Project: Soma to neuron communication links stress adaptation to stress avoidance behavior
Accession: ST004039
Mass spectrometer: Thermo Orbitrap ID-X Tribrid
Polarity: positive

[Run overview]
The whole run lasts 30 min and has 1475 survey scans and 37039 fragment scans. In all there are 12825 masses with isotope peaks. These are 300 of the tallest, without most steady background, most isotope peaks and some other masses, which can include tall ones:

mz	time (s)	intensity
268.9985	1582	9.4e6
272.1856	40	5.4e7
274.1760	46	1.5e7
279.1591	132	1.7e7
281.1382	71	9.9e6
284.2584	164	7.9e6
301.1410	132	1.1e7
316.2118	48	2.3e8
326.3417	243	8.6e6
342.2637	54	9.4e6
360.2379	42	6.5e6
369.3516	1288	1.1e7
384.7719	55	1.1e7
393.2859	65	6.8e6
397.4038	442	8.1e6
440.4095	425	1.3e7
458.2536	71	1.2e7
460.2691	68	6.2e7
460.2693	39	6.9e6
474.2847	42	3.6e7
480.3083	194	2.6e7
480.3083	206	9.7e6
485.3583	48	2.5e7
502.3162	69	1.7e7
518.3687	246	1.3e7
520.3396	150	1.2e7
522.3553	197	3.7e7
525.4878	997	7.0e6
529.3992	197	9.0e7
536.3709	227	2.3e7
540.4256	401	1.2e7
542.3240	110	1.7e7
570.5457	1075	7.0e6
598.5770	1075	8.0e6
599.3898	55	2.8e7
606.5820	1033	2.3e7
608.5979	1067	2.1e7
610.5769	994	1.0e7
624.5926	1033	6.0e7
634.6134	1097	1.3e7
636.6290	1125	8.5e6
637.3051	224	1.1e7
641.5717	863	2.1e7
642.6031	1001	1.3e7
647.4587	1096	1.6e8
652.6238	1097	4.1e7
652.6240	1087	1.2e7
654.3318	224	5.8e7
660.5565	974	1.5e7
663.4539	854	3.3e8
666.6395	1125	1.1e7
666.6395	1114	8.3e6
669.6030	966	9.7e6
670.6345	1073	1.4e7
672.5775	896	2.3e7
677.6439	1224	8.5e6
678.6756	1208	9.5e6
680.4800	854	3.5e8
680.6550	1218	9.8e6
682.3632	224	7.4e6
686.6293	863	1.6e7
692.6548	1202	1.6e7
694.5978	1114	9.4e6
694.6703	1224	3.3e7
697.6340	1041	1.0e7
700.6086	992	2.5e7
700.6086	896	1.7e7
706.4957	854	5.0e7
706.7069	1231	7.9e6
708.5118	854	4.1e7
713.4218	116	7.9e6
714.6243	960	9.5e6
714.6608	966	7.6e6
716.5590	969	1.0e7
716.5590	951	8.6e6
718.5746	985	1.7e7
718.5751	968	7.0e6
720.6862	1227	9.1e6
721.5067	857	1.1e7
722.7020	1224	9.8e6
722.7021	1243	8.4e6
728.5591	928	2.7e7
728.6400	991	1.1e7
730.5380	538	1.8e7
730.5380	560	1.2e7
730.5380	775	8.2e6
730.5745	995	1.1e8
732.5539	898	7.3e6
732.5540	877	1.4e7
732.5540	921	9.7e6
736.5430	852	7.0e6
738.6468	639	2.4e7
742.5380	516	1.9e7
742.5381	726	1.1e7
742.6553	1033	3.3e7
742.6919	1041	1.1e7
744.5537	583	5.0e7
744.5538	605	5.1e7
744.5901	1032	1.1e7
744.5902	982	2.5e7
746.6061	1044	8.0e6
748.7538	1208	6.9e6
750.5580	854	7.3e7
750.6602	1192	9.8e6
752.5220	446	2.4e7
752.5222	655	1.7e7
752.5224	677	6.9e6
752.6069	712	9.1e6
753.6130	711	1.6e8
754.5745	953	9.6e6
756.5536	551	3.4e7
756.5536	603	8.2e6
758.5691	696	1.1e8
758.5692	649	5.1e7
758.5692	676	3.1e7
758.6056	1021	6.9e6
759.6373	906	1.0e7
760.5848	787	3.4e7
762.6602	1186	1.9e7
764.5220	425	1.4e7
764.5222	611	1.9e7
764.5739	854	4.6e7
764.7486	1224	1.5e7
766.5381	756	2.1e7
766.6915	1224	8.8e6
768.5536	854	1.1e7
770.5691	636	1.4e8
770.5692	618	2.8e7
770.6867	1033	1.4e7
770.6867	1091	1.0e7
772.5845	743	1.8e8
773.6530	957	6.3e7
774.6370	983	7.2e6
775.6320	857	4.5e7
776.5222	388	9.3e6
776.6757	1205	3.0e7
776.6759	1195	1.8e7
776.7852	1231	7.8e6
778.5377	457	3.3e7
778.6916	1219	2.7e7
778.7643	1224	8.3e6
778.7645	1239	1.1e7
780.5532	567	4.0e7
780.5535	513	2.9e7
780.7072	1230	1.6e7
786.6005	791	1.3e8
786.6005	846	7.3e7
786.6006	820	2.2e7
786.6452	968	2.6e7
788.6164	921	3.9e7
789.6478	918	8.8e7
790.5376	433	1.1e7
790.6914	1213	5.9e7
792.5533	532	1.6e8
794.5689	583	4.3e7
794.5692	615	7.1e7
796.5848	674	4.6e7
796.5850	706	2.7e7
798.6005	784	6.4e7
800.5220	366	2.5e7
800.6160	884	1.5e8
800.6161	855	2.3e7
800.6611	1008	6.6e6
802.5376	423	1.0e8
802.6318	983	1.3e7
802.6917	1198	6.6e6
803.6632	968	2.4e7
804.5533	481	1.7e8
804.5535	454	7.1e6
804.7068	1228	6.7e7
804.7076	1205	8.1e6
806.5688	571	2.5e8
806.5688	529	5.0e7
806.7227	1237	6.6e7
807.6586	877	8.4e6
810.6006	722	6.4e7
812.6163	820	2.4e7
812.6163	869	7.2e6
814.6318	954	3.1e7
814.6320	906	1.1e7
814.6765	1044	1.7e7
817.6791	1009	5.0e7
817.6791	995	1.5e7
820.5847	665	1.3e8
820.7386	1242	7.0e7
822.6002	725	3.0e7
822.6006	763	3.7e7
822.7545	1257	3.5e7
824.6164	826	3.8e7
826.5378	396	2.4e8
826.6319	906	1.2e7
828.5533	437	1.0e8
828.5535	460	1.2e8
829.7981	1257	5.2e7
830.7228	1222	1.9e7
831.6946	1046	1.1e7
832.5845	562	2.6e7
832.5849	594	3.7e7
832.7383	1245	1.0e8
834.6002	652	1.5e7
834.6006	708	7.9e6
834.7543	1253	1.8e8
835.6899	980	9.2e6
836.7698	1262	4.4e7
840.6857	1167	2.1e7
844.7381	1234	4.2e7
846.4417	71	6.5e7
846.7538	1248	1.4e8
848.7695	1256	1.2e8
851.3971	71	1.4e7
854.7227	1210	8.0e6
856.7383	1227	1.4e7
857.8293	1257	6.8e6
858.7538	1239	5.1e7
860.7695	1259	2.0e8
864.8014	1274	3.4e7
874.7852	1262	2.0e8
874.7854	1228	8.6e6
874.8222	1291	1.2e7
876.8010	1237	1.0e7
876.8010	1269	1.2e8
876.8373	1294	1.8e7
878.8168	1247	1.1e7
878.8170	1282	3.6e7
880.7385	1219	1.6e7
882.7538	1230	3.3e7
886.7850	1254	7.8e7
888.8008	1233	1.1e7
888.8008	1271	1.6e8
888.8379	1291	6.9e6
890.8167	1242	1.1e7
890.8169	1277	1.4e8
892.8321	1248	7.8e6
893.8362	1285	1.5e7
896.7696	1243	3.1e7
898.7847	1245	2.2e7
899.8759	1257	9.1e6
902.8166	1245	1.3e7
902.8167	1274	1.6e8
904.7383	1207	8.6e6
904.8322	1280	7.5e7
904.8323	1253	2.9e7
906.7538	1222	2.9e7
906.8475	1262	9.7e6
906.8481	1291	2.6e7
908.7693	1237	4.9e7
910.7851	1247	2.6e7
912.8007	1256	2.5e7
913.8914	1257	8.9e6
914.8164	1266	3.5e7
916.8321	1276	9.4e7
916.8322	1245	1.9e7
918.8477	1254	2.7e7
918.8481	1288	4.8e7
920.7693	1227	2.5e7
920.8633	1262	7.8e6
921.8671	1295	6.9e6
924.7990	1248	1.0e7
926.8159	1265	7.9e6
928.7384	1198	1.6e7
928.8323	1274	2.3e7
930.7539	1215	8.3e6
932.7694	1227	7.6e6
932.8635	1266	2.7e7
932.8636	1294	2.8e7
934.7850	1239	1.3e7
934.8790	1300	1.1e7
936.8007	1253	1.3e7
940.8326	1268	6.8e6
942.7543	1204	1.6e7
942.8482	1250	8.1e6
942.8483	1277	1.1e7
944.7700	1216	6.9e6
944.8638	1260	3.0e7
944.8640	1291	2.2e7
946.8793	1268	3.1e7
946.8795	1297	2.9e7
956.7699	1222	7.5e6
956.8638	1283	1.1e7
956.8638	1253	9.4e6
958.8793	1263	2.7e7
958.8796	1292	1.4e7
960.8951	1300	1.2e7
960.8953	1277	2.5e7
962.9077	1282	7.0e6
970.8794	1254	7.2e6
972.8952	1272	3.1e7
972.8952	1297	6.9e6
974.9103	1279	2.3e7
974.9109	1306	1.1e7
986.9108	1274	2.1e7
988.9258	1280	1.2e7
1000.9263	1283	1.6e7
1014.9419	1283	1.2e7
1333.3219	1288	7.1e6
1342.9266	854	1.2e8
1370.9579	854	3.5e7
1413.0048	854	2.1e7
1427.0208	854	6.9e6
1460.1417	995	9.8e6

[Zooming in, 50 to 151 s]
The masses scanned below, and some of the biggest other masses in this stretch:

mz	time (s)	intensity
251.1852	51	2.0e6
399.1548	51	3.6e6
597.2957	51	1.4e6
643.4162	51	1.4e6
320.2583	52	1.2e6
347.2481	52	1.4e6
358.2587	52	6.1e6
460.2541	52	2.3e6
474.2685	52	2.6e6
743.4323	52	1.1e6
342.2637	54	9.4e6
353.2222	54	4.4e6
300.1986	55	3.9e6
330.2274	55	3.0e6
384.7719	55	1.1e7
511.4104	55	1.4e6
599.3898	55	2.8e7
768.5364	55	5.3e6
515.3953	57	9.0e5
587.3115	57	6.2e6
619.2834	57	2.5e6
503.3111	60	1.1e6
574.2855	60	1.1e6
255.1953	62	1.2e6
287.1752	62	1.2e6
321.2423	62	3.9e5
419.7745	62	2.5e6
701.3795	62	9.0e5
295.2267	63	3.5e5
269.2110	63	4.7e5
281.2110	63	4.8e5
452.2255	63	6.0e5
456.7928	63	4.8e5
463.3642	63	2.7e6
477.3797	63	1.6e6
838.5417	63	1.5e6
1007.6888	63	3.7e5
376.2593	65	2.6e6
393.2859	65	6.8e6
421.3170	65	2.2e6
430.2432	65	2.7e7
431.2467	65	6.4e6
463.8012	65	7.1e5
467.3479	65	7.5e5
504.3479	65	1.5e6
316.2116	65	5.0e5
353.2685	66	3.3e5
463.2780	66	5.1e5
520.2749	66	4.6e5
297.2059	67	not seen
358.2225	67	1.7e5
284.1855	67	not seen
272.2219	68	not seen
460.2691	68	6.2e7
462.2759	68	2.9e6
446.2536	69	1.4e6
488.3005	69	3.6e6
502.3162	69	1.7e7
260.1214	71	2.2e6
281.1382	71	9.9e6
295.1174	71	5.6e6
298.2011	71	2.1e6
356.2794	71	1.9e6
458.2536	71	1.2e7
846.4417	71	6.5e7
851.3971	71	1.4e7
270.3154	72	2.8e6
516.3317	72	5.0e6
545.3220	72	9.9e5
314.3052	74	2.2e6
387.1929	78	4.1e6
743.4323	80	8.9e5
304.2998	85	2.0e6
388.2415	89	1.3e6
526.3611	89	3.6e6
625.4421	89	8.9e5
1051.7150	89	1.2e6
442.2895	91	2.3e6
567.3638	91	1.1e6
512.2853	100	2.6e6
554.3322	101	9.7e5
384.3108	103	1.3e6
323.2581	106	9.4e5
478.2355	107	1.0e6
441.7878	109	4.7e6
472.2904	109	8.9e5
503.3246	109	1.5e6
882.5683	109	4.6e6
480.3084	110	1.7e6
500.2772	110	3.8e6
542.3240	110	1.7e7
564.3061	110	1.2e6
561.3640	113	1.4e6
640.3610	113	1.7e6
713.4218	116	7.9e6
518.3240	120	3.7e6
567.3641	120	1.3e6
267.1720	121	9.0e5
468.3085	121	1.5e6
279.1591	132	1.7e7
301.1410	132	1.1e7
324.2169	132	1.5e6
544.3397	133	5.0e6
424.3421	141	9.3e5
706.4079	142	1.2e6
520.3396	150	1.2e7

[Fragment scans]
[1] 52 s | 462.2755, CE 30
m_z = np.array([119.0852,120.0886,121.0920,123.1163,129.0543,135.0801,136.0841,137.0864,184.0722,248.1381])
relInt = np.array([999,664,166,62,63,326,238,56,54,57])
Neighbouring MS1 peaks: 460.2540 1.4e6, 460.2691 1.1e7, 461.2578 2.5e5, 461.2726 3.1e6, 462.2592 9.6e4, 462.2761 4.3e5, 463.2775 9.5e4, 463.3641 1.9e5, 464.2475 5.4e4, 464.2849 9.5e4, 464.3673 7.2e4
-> Low-mass fragments fit 135.0801 C9H11O+, 129.0543 C6H9O3+, 123.1163 C9H15+, 119.0852 C9H11+.

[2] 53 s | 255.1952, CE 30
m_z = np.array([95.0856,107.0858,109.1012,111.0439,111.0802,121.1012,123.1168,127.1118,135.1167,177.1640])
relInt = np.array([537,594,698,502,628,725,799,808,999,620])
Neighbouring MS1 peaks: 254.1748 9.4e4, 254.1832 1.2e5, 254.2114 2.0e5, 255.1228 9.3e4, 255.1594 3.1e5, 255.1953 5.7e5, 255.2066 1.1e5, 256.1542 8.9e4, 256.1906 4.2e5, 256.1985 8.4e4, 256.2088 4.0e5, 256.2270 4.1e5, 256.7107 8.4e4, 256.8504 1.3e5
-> Ion C15H27O3+, likely [M+H]+ of C15H26O3; structure open.
Chance of each structure for C15H26O3 [M+H]+: 6-Acetoxydihydrotheaspirane, CC(=O)OC1(C)CCCC(C)(C)C12CCC(C)O2, p=0.13; other, p=0.87
Fragment ions: 177.1640 C13H21+; 135.1167 C10H15+; 127.1118 C8H15O+; 123.1168 C9H15+; 121.1012 C9H13+; 111.0802 C7H11O+; 111.0439 C6H7O2+; 109.1012 C8H13+; 107.0858 C8H11+; 95.0856 C7H11+

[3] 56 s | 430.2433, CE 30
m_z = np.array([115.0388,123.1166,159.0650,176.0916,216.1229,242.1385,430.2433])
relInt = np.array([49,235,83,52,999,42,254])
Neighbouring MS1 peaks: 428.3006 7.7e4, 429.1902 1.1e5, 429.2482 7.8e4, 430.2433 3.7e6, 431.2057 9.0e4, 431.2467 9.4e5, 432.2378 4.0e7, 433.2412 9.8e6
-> Likely COC(=O)CCC(=O)OCCN1C(C)(C)CC(OC(=O)CCC(=O)OC)CC1(C)C (C21H35NO8, [M+H]+). Likely class: Carboxylic acids and derivatives.
Chance of each structure for C21H35NO8 [M+H]+: COC(=O)CCC(=O)OCCN1C(C)(C)CC(OC(=O)CCC(=O)OC)CC1(C)C, p=0.78; other, p=0.22
Fragment ions: 430.2433 precursor; 242.1385 C12H20NO4+; 216.1229 C10H18NO4+; 176.0916 C7H14NO4+; 159.0650 C7H11O4+; 123.1166 C9H15+; 115.0388 C5H7O3+

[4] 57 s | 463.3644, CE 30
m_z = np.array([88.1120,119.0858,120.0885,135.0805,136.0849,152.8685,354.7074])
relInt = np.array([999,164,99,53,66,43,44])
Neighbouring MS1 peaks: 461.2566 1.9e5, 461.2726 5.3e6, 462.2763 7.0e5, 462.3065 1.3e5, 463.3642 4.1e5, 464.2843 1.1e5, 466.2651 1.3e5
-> Ranked ion formulas (unconfirmed): C26H47N4O3+, score 0.52. The first would be C26H46N4O3 as [M+H]+. If C26H47N4O3+: fragment formulas: 135.0805 C9H11O+, 119.0858 C9H11+, 88.1120 C5H14N+.

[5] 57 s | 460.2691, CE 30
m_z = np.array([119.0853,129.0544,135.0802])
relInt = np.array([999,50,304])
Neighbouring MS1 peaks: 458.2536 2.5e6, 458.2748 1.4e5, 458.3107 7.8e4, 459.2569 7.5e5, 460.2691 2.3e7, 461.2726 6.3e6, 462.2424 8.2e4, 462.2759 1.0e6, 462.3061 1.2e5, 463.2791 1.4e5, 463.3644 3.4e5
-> Level 4: C26H38NO6+.
Fragment ions: 135.0802 C9H11O+; 129.0544 C6H9O3+; 119.0853 C9H11+

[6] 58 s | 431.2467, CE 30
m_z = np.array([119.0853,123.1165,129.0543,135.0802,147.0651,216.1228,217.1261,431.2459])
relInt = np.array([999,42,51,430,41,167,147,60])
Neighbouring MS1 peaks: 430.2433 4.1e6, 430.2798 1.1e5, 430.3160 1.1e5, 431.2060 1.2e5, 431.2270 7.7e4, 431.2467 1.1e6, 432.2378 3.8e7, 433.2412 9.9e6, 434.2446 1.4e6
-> Likely COC(=O)CCC(=O)OCCN1C(C)(C)CC(OC(=O)CCC(=O)OC)CC1(C)C (C21H35NO8, [M+H]+). What was isolated is the M+1 isotope of that ion.

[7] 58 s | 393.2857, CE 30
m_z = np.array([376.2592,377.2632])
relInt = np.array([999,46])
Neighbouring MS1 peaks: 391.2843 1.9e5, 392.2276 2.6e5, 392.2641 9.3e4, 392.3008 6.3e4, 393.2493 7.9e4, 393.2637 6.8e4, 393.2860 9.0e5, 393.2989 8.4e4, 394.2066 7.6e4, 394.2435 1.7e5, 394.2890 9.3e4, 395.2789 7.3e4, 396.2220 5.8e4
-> Tentative composition C21H37N4O3+.
Fragment ions: 376.2592 C21H34N3O3+

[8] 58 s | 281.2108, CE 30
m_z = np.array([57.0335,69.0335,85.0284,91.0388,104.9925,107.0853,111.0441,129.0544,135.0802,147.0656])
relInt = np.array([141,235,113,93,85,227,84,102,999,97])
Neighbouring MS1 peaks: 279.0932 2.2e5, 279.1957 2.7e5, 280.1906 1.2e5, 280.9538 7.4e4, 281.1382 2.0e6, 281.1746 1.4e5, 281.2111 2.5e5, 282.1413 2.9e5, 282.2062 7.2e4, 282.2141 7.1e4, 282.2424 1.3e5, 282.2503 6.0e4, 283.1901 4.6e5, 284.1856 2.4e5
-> Tentative composition C17H29O3+. The spectrum may be mixed.
Chance of each structure for C17H28O3 [M+H]+: Dihydropanaxacol, CCCCCCCC(O)C(O)CC#CC#CC(O)CC, p=0.12; other, p=0.88
Fragment ions: 135.0802 C9H11O+; 129.0544 C6H9O3+; 111.0441 C6H7O2+; 107.0853 C8H11+; 91.0388 C3H7O3+; 85.0284 C4H5O2+; 69.0335 C4H5O+; 57.0335 C3H5O+

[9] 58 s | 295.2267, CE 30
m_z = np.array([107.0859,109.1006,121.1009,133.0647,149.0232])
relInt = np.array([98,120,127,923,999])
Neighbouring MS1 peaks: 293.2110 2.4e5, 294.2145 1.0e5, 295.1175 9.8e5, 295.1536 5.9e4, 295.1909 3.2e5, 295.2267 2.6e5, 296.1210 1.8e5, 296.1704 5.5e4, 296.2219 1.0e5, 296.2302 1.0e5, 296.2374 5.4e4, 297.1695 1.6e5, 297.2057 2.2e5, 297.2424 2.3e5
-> Tentative composition C18H31O3+. The spectrum may be mixed.
Fragment ions: 133.0647 C9H9O+; 121.1009 C9H13+; 109.1006 C8H13+; 107.0859 C8H11+

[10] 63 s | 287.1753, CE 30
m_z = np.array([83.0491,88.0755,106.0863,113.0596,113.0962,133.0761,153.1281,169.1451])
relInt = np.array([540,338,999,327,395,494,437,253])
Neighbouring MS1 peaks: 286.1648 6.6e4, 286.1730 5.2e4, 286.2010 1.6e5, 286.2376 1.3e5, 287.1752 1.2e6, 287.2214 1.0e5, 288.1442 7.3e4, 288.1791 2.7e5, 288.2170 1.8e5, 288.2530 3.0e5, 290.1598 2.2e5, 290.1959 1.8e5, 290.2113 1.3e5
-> Tentative composition C17H23N2O2+.
Fragment ions: 153.1281 C10H17O+; 133.0761 C8H9N2+; 113.0962 C7H13O+; 113.0596 C6H9O2+; 106.0863 C4H12NO2+; 88.0755 C4H10NO+; 83.0491 C5H7O+

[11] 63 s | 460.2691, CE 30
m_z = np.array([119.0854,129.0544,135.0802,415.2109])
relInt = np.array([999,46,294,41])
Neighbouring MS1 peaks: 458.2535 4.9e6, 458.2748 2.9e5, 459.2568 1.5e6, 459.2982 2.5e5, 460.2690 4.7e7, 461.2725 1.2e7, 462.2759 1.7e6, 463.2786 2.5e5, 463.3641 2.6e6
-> The ion is best explained as C26H38NO6+.
Fragment ions: 415.2109 C24H31O6+; 135.0802 C9H11O+; 129.0544 C6H9O3+; 119.0854 C9H11+

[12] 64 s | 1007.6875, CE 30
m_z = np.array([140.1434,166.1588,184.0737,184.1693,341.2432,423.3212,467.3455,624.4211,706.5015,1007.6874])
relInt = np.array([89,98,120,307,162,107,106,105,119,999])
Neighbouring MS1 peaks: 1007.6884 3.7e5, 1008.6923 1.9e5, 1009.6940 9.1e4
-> Low-mass fragments fit 166.1588 C11H20N+, 140.1434 C9H18N+.

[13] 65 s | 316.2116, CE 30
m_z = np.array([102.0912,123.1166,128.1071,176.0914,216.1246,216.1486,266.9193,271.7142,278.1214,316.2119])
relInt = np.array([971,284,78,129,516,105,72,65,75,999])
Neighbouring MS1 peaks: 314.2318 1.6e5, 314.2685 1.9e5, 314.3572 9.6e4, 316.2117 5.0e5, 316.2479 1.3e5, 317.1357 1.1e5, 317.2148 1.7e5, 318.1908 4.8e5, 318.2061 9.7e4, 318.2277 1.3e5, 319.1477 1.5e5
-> Tentatively COC(=O)CCC(=O)OCCN1C(C)(C)CC(O)CC1(C)C (C16H29NO5, [M+H]+). Likely class: Fatty Acyls.
Chance of each structure for C16H29NO5 [M+H]+: COC(=O)CCC(=O)OCCN1C(C)(C)CC(O)CC1(C)C, p=0.59; C=C(CC(=O)OC)OOCCN1C(C)(C)CC(O)CC1(C)C, p=0.07; COC(=O)CCC(=O)OCCN1C(C)(C)CCC(O)C1(C)C, p=0.05; other, p=0.29
Fragment ions: 316.2119 precursor; 176.0914 C7H14NO4+; 128.1071 C7H14NO+; 123.1166 C9H15+; 102.0912 C5H12NO+

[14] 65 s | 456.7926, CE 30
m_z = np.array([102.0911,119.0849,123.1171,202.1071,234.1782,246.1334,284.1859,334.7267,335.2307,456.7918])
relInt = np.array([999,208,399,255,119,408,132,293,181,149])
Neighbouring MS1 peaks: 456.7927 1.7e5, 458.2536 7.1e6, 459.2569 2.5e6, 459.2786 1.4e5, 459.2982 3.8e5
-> Low-mass fragments fit 119.0849 C9H11+, 102.0911 C5H12NO+.

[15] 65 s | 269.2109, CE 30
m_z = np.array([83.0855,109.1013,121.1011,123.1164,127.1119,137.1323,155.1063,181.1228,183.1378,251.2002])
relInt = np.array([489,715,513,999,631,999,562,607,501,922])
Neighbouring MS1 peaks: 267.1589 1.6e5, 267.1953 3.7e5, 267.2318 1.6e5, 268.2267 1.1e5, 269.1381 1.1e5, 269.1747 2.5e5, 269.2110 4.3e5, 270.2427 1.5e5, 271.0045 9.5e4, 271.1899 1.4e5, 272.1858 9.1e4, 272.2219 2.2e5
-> Tentative composition C16H29O3+.
Fragment ions: 251.2002 C16H27O2+; 183.1378 C11H19O2+; 181.1228 C11H17O2+; 155.1063 C9H15O2+; 137.1323 C10H17+; 127.1119 C8H15O+; 123.1164 C9H15+; 121.1011 C9H13+; 109.1013 C8H13+; 83.0855 C6H11+

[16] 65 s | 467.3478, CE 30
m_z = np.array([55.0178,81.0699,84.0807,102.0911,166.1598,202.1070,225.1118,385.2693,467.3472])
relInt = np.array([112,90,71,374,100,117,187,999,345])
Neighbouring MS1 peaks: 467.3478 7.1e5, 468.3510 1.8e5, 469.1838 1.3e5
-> Tentative composition C26H47N2O5+. This ion alone may not settle the call.
Fragment ions: 467.3472 precursor; 385.2693 C20H37N2O5+; 225.1118 C12H17O4+; 202.1070 C9H16NO4+; 102.0911 C5H12NO+; 84.0807 C5H10N+; 81.0699 C6H9+; 55.0178 C3H3O+

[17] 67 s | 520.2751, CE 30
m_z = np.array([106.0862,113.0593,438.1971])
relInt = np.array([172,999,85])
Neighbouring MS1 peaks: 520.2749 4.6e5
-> The ion is best explained as C24H42NO11+.
Fragment ions: 438.1971 C18H32NO11+; 113.0593 C6H9O2+

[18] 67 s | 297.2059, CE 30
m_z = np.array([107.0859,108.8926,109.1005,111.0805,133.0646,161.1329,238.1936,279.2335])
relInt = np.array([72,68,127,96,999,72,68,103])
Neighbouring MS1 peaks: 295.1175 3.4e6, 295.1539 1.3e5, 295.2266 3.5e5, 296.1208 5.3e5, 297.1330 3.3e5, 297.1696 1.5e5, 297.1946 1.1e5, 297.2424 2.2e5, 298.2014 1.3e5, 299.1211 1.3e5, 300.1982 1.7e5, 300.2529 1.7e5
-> Tentative composition C17H29O4+. This scan alone may not settle the call.
Chance of each structure for C17H28O4 [M+H]+: 10-Deoxymethynolide, CCC1OC(=O)C(C)C(O)C(C)CC(C)C(=O)C=CC1C, p=0.22; CC1CCC2C(C)C(C)OC3COC4(C)CCC1C32OO4, p=0.07; CCCC1C(=O)C(C(=O)OC)C(C(C)C)C(C(C)C)C1=O, p=0.03; other, p=0.68
Fragment ions: 161.1329 C12H17+; 133.0646 C9H9O+; 111.0805 C7H11O+; 109.1005 C8H13+; 107.0859 C8H11+

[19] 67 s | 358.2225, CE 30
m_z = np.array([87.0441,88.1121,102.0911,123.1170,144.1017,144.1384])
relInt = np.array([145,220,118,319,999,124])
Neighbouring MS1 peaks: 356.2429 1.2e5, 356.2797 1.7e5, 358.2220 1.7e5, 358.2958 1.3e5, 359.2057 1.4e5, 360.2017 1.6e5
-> Tentative composition C18H32NO6+.
Fragment ions: 144.1384 C8H18NO+; 144.1017 C7H14NO2+; 123.1170 C9H15+; 102.0911 C5H12NO+; 88.1121 C5H14N+; 87.0441 C4H7O2+

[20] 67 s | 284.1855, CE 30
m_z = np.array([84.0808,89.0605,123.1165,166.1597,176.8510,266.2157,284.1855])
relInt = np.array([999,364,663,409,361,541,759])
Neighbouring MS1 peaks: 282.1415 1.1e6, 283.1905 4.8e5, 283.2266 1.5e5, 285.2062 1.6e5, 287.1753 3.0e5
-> Tentative composition C15H26NO4+.
Fragment ions: 284.1855 precursor; 166.1597 C11H20N+; 123.1165 C9H15+; 84.0808 C5H10N+

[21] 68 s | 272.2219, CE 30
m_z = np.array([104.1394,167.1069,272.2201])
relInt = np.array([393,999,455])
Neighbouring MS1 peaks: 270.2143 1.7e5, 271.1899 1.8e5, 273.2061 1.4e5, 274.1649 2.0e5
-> Ion formula C15H30NO3+; adduct and structure open. This scan alone may not settle the call.

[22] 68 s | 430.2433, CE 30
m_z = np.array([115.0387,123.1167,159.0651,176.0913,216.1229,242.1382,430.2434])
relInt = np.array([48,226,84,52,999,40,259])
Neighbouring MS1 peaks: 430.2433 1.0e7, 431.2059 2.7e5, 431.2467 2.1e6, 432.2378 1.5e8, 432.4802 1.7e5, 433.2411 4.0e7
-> Likely COC(=O)CCC(=O)OCCN1C(C)(C)CC(OC(=O)CCC(=O)OC)CC1(C)C (C21H35NO8, [M+H]+). Likely class: Carboxylic acids and derivatives.
Chance of each structure for C21H35NO8 [M+H]+: COC(=O)CCC(=O)OCCN1C(C)(C)CC(OC(=O)CCC(=O)OC)CC1(C)C, p=0.78; other, p=0.22
Fragment ions: 430.2434 precursor; 242.1382 C12H20NO4+; 216.1229 C10H18NO4+; 176.0913 C7H14NO4+; 159.0651 C7H11O4+; 123.1167 C9H15+; 115.0387 C5H7O3+

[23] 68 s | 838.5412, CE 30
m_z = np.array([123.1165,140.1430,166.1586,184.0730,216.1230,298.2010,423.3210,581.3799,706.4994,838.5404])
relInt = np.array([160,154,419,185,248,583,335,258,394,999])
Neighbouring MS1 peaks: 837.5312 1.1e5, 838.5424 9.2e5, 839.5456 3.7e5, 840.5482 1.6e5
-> Precursor loses C5H8O4 to 706.4994. Low-mass fragments fit 166.1586 C11H20N+, 140.1430 C9H18N+, 123.1165 C9H15+.

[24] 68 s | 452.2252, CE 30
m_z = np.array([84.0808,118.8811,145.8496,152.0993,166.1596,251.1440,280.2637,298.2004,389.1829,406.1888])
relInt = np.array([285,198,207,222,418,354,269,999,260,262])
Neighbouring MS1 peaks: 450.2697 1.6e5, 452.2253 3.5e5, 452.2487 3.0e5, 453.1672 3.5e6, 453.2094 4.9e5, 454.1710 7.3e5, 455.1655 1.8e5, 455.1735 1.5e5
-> This mass peaks at the same time as that of scan 3, and together they fit one molecule, C21H35NO8, as [M+H]+ there and [M+Na]+ here. That would make the ion C21H35NNaO8+.
Chance of each structure for C21H35NO8 [M+Na]+: COC(=O)CCC(=O)OCCN1C(C)(C)CC(OC(=O)CCC(=O)OC)CC1(C)C, p=0.37; other, p=0.63
Fragment ions: 298.2004 C16H28NO4+; 280.2637 C18H34NO+; 166.1596 C11H20N+; 84.0808 C5H10N+

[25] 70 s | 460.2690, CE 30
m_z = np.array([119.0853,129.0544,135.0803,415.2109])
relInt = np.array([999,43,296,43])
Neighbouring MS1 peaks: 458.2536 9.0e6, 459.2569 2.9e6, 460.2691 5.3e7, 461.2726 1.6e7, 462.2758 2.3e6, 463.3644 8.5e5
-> Precursor ion composition C26H38NO6+; no structure assigned.
Fragment ions: 415.2109 C24H31O6+; 135.0803 C9H11O+; 129.0544 C6H9O3+; 119.0853 C9H11+

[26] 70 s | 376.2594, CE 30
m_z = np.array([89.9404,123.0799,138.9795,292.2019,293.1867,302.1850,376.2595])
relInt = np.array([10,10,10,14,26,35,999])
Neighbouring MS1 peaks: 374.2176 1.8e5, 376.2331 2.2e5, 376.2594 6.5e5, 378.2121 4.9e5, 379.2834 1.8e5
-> This mass peaks at the same time as that of scan 7, which has this ion among its fragments, so it may be a piece broken off in the ion source. Without that clue: Tentatively CC(C)(C)C(=O)Nc1cc(NC(=O)C(C)(C)C)cc(NC(=O)C(C)(C)C)c1 (C21H33N3O3, [M+H]+).
Chance of each structure for C21H33N3O3 [M+H]+: CC(C)(C)C(=O)Nc1cc(NC(=O)C(C)(C)C)cc(NC(=O)C(C)(C)C)c1, p=0.53; N-[3,5-bis(2-methylbutanoylamino)phenyl]-2-methylbutanamide, CCC(C)C(=O)Nc1cc(NC(=O)C(C)CC)cc(NC(=O)C(C)CC)c1, p=0.10; CC(C)(C)C(=O)Nc1ccc(NC(=O)C(C)(C)C)c(NC(=O)C(C)(C)C)c1, p=0.03; other, p=0.34
Fragment ions: 376.2595 precursor; 302.1850 C17H24N3O2+; 292.2019 C16H26N3O2+; 123.0799 C8H11O+

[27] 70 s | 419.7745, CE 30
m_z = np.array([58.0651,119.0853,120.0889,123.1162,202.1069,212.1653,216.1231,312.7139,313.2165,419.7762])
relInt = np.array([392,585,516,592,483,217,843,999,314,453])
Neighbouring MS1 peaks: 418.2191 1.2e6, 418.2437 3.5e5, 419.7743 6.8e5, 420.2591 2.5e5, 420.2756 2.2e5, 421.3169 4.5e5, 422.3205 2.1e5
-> Low-mass fragments fit 123.1162 C9H15+, 119.0853 C9H11+, 58.0651 C3H8N+.

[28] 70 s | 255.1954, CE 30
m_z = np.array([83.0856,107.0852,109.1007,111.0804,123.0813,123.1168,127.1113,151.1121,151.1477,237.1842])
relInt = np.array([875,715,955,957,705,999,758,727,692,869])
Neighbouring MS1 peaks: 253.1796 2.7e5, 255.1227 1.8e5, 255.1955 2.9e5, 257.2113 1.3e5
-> Ion formula C15H27O3+; adduct and structure open.
Fragment ions: 237.1842 C15H25O2+; 151.1477 C11H19+; 151.1121 C10H15O+; 127.1113 C8H15O+; 123.1168 C9H15+; 111.0804 C7H11O+; 109.1007 C8H13+; 107.0852 C8H11+; 83.0856 C6H11+

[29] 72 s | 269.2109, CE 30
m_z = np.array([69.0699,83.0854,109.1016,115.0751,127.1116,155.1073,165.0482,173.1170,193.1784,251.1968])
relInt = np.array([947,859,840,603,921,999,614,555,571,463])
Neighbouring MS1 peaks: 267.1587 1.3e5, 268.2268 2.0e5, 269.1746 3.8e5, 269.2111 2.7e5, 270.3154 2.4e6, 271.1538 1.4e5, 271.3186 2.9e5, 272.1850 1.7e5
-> Ion formula C16H29O3+; adduct and structure open.
Fragment ions: 173.1170 C9H17O3+; 155.1073 C9H15O2+; 127.1116 C8H15O+; 115.0751 C6H11O2+; 109.1016 C8H13+; 83.0854 C6H11+; 69.0699 C5H9+

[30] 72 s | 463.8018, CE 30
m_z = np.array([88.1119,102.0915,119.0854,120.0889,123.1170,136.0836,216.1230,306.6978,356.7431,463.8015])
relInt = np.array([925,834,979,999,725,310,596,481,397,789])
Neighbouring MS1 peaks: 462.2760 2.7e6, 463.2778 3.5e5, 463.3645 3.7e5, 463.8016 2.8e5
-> Low-mass fragments fit 123.1170 C9H15+, 119.0854 C9H11+, 102.0915 C5H12NO+, 88.1119 C5H14N+. The spectrum may be mixed.

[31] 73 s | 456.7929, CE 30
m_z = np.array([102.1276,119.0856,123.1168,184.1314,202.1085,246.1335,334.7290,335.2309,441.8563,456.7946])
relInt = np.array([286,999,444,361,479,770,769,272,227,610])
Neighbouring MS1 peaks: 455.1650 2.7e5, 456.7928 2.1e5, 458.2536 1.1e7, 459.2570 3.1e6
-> Low-mass fragments fit 123.1168 C9H15+, 119.0856 C9H11+, 102.1276 C6H16N+.

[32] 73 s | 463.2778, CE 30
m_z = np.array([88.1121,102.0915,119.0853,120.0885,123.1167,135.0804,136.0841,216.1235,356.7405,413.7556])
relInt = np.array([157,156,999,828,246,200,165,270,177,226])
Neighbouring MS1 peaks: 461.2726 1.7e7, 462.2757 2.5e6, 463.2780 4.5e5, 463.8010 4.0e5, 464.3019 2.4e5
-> Low-mass fragments fit 135.0804 C9H11O+, 123.1167 C9H15+, 119.0853 C9H11+, 102.0915 C5H12NO+, 88.1121 C5H14N+.

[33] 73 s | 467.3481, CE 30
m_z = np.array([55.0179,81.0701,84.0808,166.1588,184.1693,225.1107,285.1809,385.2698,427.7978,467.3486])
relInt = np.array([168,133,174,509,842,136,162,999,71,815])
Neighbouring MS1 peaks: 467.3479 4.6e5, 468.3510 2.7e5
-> Precursor ion composition C26H47N2O5+; no structure assigned.
Fragment ions: 467.3486 precursor; 385.2698 C20H37N2O5+; 285.1809 C14H25N2O4+; 184.1693 C11H22NO+; 166.1588 C11H20N+; 84.0808 C5H10N+; 81.0701 C6H9+; 55.0179 C3H3O+

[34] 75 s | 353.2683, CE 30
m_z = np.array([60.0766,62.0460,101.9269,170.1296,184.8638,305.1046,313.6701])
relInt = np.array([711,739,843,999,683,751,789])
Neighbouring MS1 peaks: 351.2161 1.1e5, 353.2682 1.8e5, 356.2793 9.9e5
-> Tentative composition C21H37O4+. This scan alone may not settle the call. Much of the strong signal is not assigned to this ion.

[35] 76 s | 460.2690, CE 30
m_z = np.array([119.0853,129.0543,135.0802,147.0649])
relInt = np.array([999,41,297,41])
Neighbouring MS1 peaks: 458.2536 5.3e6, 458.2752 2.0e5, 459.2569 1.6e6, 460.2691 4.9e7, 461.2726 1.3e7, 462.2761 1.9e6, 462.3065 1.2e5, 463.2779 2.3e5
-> Ranked ion formulas (unconfirmed): C26H38NO6+, score 0.90. If C26H38NO6+: peaks explained: 147.0649 C6H11O4+, 135.0802 C9H11O+, 129.0543 C6H9O3+, 119.0853 C9H11+.

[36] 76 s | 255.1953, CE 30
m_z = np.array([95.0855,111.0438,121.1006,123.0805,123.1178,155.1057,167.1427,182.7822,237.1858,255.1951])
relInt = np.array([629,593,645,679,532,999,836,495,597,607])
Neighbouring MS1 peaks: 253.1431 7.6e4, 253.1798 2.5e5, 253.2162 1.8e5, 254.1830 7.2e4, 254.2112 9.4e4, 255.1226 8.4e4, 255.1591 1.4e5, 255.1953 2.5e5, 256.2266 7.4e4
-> Ion formula C15H27O3+; adduct and structure open.
Chance of each structure for C15H26O3 [M+H]+: 4-hydroxybut-2-enyl undec-10-enoate, C=CCCCCCCCCC(=O)OCC=CCO, p=0.26; Oxacyclohexadecane-2,13-dione, O=C1CCCCCCCCCCC(=O)OCCC1, p=0.03; pentadecane-2,5,14-trione, CC(=O)CCCCCCCCC(=O)CCC(C)=O, p=0.03; other, p=0.68
Fragment ions: 255.1951 precursor; 167.1427 C11H19O+; 155.1057 C9H15O2+; 123.0805 C8H11O+; 121.1006 C9H13+; 111.0438 C6H7O2+; 95.0855 C7H11+

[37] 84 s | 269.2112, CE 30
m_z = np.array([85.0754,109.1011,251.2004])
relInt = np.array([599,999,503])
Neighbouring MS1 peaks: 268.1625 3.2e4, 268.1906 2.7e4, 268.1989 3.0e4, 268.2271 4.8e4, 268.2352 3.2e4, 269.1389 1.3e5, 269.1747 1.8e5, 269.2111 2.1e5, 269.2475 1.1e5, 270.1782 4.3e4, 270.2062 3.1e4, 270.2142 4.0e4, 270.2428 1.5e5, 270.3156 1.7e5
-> Tentative composition C16H29O3+. The spectrum may be mixed.
Fragment ions: 251.2004 C16H27O2+; 109.1011 C8H13+

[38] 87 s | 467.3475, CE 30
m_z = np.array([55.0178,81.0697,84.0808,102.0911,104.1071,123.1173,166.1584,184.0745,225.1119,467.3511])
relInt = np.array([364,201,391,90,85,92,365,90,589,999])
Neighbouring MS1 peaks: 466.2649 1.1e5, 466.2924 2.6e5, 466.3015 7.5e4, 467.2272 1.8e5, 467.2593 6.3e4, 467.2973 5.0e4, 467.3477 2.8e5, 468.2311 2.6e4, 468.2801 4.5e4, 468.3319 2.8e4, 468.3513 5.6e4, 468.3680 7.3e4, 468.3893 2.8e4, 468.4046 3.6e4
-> Ranked ion formulas (unconfirmed): C26H47N2O5+, score 0.89. If C26H47N2O5+: assigned ions: 225.1119 C12H17O4+, 166.1584 C11H20N+, 123.1173 C9H15+, 104.1071 C5H14NO+, 102.0911 C5H12NO+, 84.0808 C5H10N+, 81.0697 C6H9+, 55.0178 C3H3O+. The spectrum may be mixed.

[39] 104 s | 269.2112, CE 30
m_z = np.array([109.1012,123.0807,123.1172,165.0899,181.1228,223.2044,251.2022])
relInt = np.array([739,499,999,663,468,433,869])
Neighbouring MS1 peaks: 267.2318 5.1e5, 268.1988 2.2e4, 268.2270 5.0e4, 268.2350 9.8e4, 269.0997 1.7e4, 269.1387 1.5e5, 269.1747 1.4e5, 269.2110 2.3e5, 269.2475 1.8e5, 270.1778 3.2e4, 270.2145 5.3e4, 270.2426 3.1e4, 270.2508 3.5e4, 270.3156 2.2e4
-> Ion formula C16H29O3+; adduct and structure open.
Fragment ions: 223.2044 C15H27O+; 181.1228 C11H17O2+; 123.1172 C9H15+; 123.0807 C8H11O+; 109.1012 C8H13+

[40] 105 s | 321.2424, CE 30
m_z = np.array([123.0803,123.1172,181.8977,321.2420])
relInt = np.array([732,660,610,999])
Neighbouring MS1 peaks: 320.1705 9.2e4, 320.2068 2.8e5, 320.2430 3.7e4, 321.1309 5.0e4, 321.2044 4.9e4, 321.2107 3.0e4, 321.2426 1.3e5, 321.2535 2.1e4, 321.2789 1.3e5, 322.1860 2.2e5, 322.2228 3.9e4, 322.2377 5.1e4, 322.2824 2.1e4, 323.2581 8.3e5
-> Ion formula C20H33O3+; adduct and structure open.
Fragment ions: 321.2420 precursor; 123.1172 C9H15+; 123.0803 C8H11O+

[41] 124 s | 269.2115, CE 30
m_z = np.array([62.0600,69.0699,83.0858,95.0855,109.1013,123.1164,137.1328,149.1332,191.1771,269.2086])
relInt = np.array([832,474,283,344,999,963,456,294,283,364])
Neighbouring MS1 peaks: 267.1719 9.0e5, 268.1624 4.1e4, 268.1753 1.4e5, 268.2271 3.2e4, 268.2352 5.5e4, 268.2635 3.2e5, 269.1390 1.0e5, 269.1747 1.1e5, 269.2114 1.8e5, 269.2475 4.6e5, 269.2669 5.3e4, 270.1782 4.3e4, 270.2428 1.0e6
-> Tentative composition C16H29O3+. The spectrum may be mixed.
Fragment ions: 269.2086 precursor; 149.1332 C11H17+; 137.1328 C10H17+; 123.1164 C9H15+; 109.1013 C8H13+; 95.0855 C7H11+; 83.0858 C6H11+; 69.0699 C5H9+

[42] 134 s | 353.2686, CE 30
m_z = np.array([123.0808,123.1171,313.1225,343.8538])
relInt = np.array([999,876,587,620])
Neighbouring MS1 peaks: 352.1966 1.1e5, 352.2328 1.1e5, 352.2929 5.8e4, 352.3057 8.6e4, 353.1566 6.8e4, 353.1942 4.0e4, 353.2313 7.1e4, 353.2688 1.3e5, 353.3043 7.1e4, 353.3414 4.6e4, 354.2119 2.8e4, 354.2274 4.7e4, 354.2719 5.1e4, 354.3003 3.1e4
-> Tentative composition C21H37O4+. The spectrum may be mixed.
Chance of each structure for C21H36O4 [M+H]+: CCC=CC(CC)CC(C)=CC1(CC)CC(CC)C(CC(=O)O)OO1, p=0.09; C=C(CC(O)C(C)=CCCC1(C)OC1CCC1(C)OC1CO)C(C)C, p=0.03; other, p=0.88
Fragment ions: 123.1171 C9H15+; 123.0808 C8H11O+

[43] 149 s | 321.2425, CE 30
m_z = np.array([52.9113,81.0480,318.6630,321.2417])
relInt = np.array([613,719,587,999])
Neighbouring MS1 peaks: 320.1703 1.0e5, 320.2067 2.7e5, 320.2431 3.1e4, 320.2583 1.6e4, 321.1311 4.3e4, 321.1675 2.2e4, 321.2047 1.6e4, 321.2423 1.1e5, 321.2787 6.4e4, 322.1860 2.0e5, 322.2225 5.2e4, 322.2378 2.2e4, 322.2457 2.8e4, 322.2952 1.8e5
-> Tentative composition C20H33O3+. This scan alone may not settle the call. Much of the strong signal is not assigned to this ion. The spectrum may be mixed.

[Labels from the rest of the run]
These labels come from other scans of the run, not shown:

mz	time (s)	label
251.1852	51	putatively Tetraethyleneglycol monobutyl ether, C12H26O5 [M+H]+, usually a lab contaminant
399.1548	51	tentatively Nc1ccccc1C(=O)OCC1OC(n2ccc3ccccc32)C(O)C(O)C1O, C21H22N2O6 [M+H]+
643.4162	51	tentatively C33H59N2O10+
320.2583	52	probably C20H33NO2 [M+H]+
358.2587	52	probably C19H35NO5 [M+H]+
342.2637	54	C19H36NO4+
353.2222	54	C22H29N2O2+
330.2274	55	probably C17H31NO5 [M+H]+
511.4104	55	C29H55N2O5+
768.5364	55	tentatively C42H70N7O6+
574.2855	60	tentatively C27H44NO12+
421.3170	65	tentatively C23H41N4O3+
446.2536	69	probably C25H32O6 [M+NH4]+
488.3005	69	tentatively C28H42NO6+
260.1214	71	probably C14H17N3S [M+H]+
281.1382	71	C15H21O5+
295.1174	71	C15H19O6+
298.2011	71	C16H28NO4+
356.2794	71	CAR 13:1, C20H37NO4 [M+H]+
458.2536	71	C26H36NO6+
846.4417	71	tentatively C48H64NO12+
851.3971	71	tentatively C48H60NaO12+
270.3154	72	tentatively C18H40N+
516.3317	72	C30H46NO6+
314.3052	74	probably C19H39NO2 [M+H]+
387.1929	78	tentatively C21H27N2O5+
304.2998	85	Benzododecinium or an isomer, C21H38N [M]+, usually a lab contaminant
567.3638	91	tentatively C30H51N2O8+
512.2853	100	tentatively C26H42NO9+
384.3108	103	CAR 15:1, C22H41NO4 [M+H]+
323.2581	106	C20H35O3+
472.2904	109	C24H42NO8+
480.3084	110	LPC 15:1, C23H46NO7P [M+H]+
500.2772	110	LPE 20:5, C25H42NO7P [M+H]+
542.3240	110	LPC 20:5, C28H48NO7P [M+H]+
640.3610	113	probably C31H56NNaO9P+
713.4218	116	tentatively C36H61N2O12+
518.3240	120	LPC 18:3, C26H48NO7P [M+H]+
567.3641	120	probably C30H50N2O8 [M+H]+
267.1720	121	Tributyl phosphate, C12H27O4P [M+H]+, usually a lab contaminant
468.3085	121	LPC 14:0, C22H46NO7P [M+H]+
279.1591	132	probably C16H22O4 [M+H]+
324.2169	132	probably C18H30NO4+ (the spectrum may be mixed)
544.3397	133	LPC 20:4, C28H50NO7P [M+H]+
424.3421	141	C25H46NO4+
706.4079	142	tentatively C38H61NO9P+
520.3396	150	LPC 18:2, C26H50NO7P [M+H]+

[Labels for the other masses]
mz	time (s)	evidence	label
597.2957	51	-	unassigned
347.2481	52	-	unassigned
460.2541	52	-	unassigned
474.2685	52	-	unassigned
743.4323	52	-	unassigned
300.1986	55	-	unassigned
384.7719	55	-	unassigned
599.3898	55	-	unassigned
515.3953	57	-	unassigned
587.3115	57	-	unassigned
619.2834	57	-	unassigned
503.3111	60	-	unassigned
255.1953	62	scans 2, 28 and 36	probably C15H26O3 [M+H]+
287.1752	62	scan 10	tentatively C17H23N2O2+
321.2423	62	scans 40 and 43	C20H33O3+
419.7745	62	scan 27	unassigned
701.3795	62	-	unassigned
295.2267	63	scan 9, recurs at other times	tentatively C18H31O3+ (the spectrum may be mixed) (perhaps background, or a peak's tail)
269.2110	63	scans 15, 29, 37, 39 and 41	tentatively C16H29O3+
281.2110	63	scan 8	tentatively C17H29O3+ (the spectrum may be mixed)
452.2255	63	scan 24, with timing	probably [M+Na]+ of the molecule that gives 430.2432 (C21H35NO8), usually a lab contaminant
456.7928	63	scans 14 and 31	unassigned
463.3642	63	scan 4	unassigned
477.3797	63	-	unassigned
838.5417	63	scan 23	unassigned
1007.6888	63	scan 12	unassigned
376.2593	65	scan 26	tentatively CC(C)(C)C(=O)Nc1cc(NC(=O)C(C)(C)C)cc(NC(=O)C(C)(C)C)c1, C21H33N3O3 [M+H]+, usually a lab contaminant
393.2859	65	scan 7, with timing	probably [M+NH4]+ of the molecule that gives 376.2593 (C21H33N3O3), usually a lab contaminant
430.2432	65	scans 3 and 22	likely COC(=O)CCC(=O)OCCN1C(C)(C)CC(OC(=O)CCC(=O)OC)CC1(C)C, C21H35NO8 [M+H]+, usually a lab contaminant
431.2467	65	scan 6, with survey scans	probably an isotope peak of 430.2432
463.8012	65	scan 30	unassigned
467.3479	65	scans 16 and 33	tentatively C26H47N2O5+
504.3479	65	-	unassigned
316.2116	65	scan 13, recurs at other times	tentatively COC(=O)CCC(=O)OCCN1C(C)(C)CC(O)CC1(C)C, C16H29NO5 [M+H]+, usually a lab contaminant (perhaps background, or a peak's tail)
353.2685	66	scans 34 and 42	tentatively C21H37O4+ (the spectrum may be mixed)
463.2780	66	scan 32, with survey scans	probably an isotope peak of 460.2691
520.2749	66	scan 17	C24H42NO11+
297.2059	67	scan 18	tentatively C17H29O4+ (not in the survey scan, so doubtful)
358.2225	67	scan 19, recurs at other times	tentatively C18H32NO6+ (perhaps background, or a peak's tail)
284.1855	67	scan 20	tentatively C15H26NO4+ (not in the survey scan, so doubtful)
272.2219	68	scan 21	probably C15H30NO3+ (not in the survey scan, so doubtful)
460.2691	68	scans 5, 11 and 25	C26H38NO6+
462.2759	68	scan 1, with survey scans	probably an isotope peak of 460.2691
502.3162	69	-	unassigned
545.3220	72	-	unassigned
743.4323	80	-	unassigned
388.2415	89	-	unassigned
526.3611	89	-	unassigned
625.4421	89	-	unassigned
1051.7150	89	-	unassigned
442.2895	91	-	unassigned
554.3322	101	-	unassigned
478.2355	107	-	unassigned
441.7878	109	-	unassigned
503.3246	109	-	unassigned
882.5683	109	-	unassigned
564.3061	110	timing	probably [M+Na]+ of the molecule that gives 542.3240 (LPC 20:5)
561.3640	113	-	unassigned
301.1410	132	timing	probably [M+Na]+ of the molecule that gives 279.1591 (C16H22O4)

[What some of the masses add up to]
- At 65 s, 2 masses probably come from one molecule, likely COC(=O)CCC(=O)OCCN1C(C)(C)CC(OC(=O)CCC(=O)OC)CC1(C)C (C21H35NO8), usually a lab contaminant: 430.2432 [M+H]+ and 452.2255 [M+Na]+.
- At 65 s, 2 masses probably come from one molecule, tentatively CC(C)(C)C(=O)Nc1cc(NC(=O)C(C)(C)C)cc(NC(=O)C(C)(C)C)c1 (C21H33N3O3), usually a lab contaminant: 376.2593 [M+H]+ and 393.2859 [M+NH4]+.
- At 110 s, 2 masses probably come from one molecule, LPC 20:5 (C28H48NO7P): 542.3240 [M+H]+ and 564.3061 [M+Na]+.
- At 132 s, 2 masses probably come from one molecule, C16H22O4: 279.1591 [M+H]+ and 301.1410 [M+Na]+.